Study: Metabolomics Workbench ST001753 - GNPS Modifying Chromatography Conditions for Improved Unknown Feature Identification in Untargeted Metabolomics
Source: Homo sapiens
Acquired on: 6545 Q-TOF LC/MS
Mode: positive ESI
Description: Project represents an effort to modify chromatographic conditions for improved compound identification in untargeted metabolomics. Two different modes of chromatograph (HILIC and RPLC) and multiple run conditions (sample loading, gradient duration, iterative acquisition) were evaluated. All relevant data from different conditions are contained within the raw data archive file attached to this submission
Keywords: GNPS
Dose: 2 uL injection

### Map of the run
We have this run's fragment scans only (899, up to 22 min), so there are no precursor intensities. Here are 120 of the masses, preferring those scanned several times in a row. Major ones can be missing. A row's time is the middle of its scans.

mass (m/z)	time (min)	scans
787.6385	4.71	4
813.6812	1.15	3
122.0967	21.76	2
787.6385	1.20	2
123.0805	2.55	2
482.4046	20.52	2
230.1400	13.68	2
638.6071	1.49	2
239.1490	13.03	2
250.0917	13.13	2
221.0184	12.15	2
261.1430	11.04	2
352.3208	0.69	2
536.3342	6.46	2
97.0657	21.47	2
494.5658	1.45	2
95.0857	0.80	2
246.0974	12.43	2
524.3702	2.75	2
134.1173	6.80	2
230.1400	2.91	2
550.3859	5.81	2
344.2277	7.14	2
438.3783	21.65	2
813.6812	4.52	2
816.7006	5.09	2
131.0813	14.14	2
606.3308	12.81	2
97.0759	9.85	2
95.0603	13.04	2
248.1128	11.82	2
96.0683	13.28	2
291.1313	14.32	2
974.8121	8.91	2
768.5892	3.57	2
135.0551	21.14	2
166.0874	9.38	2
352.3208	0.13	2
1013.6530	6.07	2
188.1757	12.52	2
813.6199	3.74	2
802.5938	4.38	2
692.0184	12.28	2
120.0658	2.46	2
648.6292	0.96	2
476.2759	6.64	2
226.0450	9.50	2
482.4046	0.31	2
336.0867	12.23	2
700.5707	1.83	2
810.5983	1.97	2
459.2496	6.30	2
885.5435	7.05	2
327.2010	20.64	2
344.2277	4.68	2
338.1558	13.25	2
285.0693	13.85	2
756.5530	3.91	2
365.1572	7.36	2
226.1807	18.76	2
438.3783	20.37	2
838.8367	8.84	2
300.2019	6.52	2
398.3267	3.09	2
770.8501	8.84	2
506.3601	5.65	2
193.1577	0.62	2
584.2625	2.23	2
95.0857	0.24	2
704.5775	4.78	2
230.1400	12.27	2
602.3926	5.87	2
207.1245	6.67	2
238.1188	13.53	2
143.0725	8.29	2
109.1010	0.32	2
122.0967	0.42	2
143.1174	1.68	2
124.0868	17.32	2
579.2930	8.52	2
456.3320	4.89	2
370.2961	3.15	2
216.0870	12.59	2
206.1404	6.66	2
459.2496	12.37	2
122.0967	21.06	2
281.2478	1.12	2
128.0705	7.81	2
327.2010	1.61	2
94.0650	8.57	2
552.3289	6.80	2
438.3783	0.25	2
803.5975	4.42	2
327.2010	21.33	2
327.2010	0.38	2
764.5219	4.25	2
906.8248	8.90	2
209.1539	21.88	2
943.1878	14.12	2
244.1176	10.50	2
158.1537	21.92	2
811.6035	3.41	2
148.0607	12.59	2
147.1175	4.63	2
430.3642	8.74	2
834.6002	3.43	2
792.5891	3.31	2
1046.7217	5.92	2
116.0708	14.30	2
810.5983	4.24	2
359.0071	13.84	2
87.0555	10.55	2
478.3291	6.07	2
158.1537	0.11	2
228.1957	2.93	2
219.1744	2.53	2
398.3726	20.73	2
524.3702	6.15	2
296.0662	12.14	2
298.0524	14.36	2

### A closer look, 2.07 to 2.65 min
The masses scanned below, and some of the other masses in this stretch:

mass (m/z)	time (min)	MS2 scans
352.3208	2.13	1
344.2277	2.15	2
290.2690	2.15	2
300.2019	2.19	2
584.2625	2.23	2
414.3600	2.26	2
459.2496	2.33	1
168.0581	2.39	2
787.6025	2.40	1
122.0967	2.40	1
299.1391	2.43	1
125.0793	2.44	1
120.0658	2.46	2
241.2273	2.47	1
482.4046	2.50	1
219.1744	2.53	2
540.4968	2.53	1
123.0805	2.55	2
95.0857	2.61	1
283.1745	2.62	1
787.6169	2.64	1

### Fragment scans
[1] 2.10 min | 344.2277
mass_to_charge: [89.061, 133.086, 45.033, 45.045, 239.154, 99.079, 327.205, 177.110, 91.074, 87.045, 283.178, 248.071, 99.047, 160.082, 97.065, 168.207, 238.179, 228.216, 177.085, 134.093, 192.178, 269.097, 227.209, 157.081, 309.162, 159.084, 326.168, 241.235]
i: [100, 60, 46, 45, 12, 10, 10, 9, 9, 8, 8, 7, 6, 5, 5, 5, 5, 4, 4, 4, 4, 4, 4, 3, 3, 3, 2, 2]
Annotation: Likely heptaethylene glycol, OCCOCCOCCOCCOCCOCCOCCO (C14H30O8, [M+NH4]+). Confidence 0.84. Likely class: Organooxygen compounds. This scan alone may not settle the call.
Annotated peaks:
- 45.033 C2H5O+
- 87.045 C4H7O2+
- 89.061 C4H9O2+
- 91.074 C4H11O2+
- 97.065 C6H9O+
- 133.086 C6H13O3+
Candidates for C14H30O8 [M+NH4]+, with the chance of each:
- heptaethylene glycol, OCCOCCOCCOCCOCCOCCOCCO 0.84
- something else 0.16

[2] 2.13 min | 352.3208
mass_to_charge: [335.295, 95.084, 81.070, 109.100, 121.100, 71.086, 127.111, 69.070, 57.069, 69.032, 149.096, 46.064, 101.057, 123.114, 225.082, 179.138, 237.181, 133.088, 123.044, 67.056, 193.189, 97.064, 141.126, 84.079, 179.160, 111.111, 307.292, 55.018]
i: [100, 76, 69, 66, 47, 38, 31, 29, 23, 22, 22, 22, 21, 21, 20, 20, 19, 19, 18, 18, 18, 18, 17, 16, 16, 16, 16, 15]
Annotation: Composition C22H42NO2+; not identified further.

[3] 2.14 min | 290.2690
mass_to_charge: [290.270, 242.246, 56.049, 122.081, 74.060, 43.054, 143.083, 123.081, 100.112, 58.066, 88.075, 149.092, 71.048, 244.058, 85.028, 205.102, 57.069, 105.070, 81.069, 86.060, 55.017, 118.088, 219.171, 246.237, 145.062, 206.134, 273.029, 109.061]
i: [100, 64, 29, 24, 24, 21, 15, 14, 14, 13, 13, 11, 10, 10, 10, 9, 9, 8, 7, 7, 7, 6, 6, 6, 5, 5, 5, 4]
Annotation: Ion formula probably C16H36NO3+. Confidence 0.89.
Annotated peaks:
- 43.054 C3H7+
- 55.017 C3H3O+
- 56.049 C3H6N+
- 57.069 C4H9+
- 58.066 C3H8N+
- 71.048 C4H7O+
- 74.060 C3H8NO+
- 81.069 C6H9+
- 85.028 C4H5O2+
- 86.060 C4H8NO+
- 88.075 C4H10NO+
- 100.112 C6H14N+
- 105.070 C8H9+
- 122.081 C4H12NO3+
- 123.081 C8H11O+
- 290.270 precursor
Candidates, with the chance of each:
- 16-hydroxypalmitic acid, O=C(O)CCCCCCCCCCCCCCCO as [M+NH4]+ 0.26
- N,N-bis(2-hydroxyethyl)dodecan-1-amine oxide, CCCCCCCCCCCC[N+]([O-])(CCO)CCO as [M+H]+ 0.05
- something else 0.69

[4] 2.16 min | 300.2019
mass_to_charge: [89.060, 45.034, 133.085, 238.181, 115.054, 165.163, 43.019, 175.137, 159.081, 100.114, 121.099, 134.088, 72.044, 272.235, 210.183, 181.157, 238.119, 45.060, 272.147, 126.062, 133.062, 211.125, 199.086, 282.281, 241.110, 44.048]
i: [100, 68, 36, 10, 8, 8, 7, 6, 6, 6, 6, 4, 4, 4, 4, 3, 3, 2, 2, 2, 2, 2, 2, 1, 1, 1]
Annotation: Likely Hexaethylene glycol, OCCOCCOCCOCCOCCOCCO or a close isomer (C12H26O7, [M+NH4]+). Confidence 0.81.
Annotated peaks:
- 43.019 C2H3O+
- 45.034 C2H5O+
- 89.060 C4H9O2+
- 115.054 C9H7+
- 133.085 C6H13O3+
Candidates for C12H26O7 [M+NH4]+, with the chance of each:
- Hexaethylene glycol, OCCOCCOCCOCCOCCOCCO 0.44
- something else 0.56

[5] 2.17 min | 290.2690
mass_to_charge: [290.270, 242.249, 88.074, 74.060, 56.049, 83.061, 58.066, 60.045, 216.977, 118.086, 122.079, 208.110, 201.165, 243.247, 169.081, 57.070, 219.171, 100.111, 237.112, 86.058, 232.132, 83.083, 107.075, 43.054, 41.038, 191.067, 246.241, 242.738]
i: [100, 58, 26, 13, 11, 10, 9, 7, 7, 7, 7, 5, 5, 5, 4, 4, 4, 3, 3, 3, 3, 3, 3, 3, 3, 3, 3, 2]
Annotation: Ion formula probably C16H36NO3+. This scan alone may not settle the call. Confidence 0.87.
Annotated peaks:
- 41.038 C3H5+
- 43.054 C3H7+
- 56.049 C3H6N+
- 57.070 C4H9+
- 58.066 C3H8N+
- 60.045 C2H6NO+
- 74.060 C3H8NO+
- 118.086 C5H12NO2+
- 242.249 C15H32NO+ (CH4O2 lost)
- 290.270 precursor
Candidates, with the chance of each:
- 16-hydroxypalmitic acid, O=C(O)CCCCCCCCCCCCCCCO as [M+NH4]+ 0.21
- N,N-bis(2-hydroxyethyl)dodecan-1-amine oxide, CCCCCCCCCCCC[N+]([O-])(CCO)CCO as [M+H]+ 0.04
- something else 0.75

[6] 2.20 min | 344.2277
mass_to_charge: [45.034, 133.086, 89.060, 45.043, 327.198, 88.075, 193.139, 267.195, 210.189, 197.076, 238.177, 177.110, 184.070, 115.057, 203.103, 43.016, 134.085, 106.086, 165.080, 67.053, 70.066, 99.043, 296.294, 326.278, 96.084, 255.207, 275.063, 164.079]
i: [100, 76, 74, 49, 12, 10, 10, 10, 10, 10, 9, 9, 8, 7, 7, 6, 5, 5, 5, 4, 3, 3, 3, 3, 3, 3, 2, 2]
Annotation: By mass alone: 133.086 C6H13O3+, 89.060 C4H9O2+, 45.034 C2H5O+. Often a marker: 133.086 (polyethylene glycol unit), 89.060 (polyethylene glycol unit); isomers are possible. Formula: undetermined. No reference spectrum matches.

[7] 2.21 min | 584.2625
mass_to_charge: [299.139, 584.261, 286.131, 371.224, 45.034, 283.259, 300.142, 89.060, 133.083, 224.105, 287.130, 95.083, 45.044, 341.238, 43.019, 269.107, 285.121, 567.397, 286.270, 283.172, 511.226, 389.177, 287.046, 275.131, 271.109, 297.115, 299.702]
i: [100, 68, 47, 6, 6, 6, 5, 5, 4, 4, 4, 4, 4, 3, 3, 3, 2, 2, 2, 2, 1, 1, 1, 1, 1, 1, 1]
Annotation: By mass alone: 89.060 C4H9O2+, 45.034 C2H5O+. Formula: undetermined. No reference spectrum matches.

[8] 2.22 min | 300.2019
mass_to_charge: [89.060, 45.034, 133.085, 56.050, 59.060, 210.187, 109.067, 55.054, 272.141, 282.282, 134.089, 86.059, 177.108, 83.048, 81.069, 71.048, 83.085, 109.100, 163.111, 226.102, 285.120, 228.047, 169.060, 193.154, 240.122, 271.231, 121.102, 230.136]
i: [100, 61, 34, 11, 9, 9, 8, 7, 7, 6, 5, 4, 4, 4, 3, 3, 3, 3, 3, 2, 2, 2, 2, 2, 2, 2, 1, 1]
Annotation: Likely Hexaethylene glycol, OCCOCCOCCOCCOCCOCCO or a close isomer (C12H26O7, [M+NH4]+). Confidence 0.81.
Annotated peaks:
- 45.034 C2H5O+
- 55.054 C4H7+
- 89.060 C4H9O2+
- 133.085 C6H13O3+
Candidates for C12H26O7 [M+NH4]+, with the chance of each:
- Hexaethylene glycol, OCCOCCOCCOCCOCCOCCO 0.44
- something else 0.56

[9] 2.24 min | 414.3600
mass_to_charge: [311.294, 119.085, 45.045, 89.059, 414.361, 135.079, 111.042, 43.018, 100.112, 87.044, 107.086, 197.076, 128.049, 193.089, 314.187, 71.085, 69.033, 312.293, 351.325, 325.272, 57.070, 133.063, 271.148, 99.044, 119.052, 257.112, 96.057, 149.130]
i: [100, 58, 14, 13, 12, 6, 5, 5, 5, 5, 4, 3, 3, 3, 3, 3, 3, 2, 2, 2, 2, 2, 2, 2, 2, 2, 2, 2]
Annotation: By mass alone: 100.112 C6H14N+, 43.018 C2H3O+. Formula: undetermined. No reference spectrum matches.

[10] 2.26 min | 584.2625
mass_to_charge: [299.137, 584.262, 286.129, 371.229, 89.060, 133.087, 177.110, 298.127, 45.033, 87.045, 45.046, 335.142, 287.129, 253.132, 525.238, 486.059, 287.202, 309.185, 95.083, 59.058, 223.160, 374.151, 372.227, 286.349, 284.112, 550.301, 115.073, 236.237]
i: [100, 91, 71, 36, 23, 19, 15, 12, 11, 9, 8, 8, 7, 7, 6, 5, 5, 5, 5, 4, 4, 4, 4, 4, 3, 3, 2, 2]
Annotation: By mass alone: 89.060 C4H9O2+, 45.033 C2H5O+. Often a marker: 89.060 (polyethylene glycol unit); isomers are possible. Formula: undetermined. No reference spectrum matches.

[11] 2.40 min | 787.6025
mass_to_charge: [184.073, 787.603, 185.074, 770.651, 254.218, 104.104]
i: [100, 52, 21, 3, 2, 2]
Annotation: Composition C44H85NO8P+; not identified further. Confidence 0.98. Likely class: Glycerophospholipids. The selected precursor is its M+1 isotope peak.

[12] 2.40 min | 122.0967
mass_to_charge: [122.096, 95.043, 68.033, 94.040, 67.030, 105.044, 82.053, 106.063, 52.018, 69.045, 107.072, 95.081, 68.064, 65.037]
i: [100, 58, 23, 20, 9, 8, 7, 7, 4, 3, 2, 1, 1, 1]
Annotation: Ion formula probably C8H12N+. This spectrum alone may not be enough to confirm it.

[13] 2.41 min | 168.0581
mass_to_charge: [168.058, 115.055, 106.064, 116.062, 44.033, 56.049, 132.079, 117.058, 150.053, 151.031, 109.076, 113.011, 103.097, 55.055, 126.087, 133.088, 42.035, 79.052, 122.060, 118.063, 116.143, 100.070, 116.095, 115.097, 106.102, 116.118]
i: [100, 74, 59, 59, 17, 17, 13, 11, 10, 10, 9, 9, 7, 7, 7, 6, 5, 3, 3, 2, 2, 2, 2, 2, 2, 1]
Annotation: Precursor loses NH3 to 151.031. By mass alone: 115.055 C9H7+, 109.076 C6H9N2+. Formula: undetermined. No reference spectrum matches.

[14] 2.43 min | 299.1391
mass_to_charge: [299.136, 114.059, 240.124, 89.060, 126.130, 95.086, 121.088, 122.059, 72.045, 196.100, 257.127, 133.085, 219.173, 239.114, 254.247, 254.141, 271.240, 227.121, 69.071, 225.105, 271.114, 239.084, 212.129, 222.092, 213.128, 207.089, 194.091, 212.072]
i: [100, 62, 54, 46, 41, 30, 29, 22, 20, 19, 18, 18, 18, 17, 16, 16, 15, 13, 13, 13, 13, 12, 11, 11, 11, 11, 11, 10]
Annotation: Precursor loses HPO3 to 219.173. By mass alone: 95.086 C7H11+, 89.060 C4H9O2+. Often a marker: 89.060 (polyethylene glycol unit); isomers are possible. Formula: undetermined. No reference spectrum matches.

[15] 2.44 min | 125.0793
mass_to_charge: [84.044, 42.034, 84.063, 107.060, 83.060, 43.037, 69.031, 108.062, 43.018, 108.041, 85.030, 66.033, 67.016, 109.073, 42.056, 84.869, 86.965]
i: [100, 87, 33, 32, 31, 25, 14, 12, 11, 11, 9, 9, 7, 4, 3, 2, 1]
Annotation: By mass alone: 42.034 C2H4N+. Formula: undetermined. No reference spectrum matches.

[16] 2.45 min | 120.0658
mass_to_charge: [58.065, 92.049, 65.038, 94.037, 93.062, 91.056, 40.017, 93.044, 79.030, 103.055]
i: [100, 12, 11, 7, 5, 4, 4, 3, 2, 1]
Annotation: Ion formula probably C4H10NO3+. Confidence 0.73. Likely class: Carboxylic acids and derivatives.
Annotated peaks:
- 40.017 C2H2N+
- 58.065 C3H8N+ (CH2O3 lost)

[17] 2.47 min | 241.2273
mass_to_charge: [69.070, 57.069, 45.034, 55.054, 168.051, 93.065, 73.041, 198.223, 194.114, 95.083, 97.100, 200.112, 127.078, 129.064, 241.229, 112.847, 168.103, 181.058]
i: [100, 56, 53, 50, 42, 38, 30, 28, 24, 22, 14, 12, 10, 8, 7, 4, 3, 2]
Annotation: Ion formula probably C14H29N2O+.

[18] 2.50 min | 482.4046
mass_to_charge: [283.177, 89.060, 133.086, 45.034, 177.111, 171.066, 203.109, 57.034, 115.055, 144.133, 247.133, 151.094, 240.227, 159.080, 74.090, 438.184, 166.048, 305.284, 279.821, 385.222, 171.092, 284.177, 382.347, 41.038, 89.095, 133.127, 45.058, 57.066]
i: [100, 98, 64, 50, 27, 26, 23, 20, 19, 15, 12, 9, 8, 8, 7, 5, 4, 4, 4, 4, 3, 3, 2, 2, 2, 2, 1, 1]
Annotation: C25H56NO7+; most likely C25H52O7 as [M+NH4]+. No structure assigned. Confidence 0.82. Likely class: Organooxygen compounds.
Annotated peaks:
- 45.034 C2H5O+
- 57.034 C3H5O+
- 115.055 C9H7+
- 159.080 C11H11O+
- 171.066 C8H11O4+
Candidates for C25H52O7 [M+NH4]+, with the chance of each:
- CCCCCCCCCCCCCOCCOCCOCCOCCOCCOCCO 0.12
- CCCCCCCCCCCC(C)OCCOCCOCCOCCOCCOCCO (in silico) 0.07
- something else 0.81

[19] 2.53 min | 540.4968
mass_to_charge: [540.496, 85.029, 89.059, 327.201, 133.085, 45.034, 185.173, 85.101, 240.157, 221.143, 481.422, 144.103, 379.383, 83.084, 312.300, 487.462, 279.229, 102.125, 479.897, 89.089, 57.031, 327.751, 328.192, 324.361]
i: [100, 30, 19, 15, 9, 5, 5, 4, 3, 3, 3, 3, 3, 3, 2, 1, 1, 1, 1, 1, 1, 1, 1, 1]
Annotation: Ion formula probably C33H66NO4+. Confidence 0.69.
Annotated peaks:
- 45.034 C2H5O+
- 85.029 C4H5O2+
- 85.101 C6H13+
- 540.496 precursor

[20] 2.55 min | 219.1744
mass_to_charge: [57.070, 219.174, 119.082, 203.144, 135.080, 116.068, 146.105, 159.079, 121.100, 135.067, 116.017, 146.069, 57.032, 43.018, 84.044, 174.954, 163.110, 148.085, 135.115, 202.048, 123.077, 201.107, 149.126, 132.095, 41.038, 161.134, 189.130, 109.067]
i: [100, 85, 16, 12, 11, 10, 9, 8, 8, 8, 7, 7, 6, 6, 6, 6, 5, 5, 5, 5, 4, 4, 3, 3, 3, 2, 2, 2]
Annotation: Ion formula probably C15H23O+. This scan alone may not settle the call. Confidence 0.85.
Annotated peaks:
- 43.018 C2H3O+
- 57.070 C4H9+
- 135.080 C9H11O+ (C6H12 lost)
- 219.174 precursor

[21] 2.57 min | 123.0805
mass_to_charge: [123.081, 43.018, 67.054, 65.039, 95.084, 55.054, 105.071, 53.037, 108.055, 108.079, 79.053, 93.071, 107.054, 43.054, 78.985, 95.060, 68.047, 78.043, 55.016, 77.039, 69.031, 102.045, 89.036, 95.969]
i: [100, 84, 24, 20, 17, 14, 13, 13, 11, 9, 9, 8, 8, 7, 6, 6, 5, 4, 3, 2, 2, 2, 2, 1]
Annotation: C8H11O+; most likely C8H10O as [M+H]+. No structure assigned. Confidence 0.93.
Annotated peaks:
- 43.018 C2H3O+ (C6H8 lost)
- 43.054 C3H7+ (C5H4O lost)
- 55.054 C4H7+ (C4H4O lost)
- 65.039 C5H5+ (C3H6O lost)
- 67.054 C5H7+ (C3H4O lost)
- 93.071 C7H9+ (CH2O lost)
- 105.071 C8H9+ (H2O lost)
- 123.081 precursor

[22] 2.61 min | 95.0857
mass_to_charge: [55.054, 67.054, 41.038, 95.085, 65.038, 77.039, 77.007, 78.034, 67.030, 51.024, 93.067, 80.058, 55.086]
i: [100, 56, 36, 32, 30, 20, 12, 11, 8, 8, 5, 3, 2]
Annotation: Composition C7H11+; not identified further. Confidence 1.00.
Annotated peaks:
- 41.038 C3H5+ (C4H6 lost)
- 55.054 C4H7+ (C3H4 lost)
- 65.038 C5H5+ (C2H6 lost)
- 67.054 C5H7+ (C2H4 lost)
- 95.085 precursor

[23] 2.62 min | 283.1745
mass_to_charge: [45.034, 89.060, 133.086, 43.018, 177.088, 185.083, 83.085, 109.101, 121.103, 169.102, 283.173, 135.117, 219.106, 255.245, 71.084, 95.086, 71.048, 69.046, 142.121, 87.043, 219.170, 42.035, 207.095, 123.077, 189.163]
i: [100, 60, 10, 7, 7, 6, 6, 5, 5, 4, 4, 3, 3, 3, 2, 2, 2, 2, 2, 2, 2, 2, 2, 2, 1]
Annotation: Hexaethylene glycol, OCCOCCOCCOCCOCCOCCO or a close isomer (C12H26O7, [M+H]+). Confidence 0.93.
Annotated peaks:
- 43.018 C2H3O+
- 45.034 C2H5O+
- 83.085 C6H11+
- 89.060 C4H9O2+
- 109.101 C8H13+
- 133.086 C6H13O3+
- 283.173 precursor
Candidates for C12H26O7 [M+H]+, with the chance of each:
- Hexaethylene glycol, OCCOCCOCCOCCOCCOCCO 0.47
- something else 0.53

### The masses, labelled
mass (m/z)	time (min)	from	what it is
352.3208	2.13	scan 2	probably C22H42NO2+
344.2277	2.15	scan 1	likely heptaethylene glycol, C14H30O8 [M+NH4]+, usually a lab contaminant
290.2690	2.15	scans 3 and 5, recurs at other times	tentatively C16H36NO3+ (perhaps background, or a peak's tail)
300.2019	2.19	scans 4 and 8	likely Hexaethylene glycol or an isomer, C12H26O7 [M+NH4]+, usually a lab contaminant
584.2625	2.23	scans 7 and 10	unknown
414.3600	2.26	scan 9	unknown
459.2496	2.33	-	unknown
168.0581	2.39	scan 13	unknown
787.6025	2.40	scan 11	perhaps an isotope peak of C44H85NO8P+
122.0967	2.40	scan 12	tentatively C8H12N+
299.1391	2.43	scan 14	unknown
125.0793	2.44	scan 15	unknown
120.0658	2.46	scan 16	tentatively C4H10NO3+
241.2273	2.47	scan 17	tentatively C14H29N2O+
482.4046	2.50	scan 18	probably C25H52O7 [M+NH4]+
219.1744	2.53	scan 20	tentatively C15H23O+
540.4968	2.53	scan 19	tentatively C33H66NO4+
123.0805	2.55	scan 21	probably C8H10O [M+H]+
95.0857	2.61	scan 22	C7H11+
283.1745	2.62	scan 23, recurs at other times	Hexaethylene glycol or an isomer, C12H26O7 [M+H]+, usually a lab contaminant (perhaps background, or a peak's tail)
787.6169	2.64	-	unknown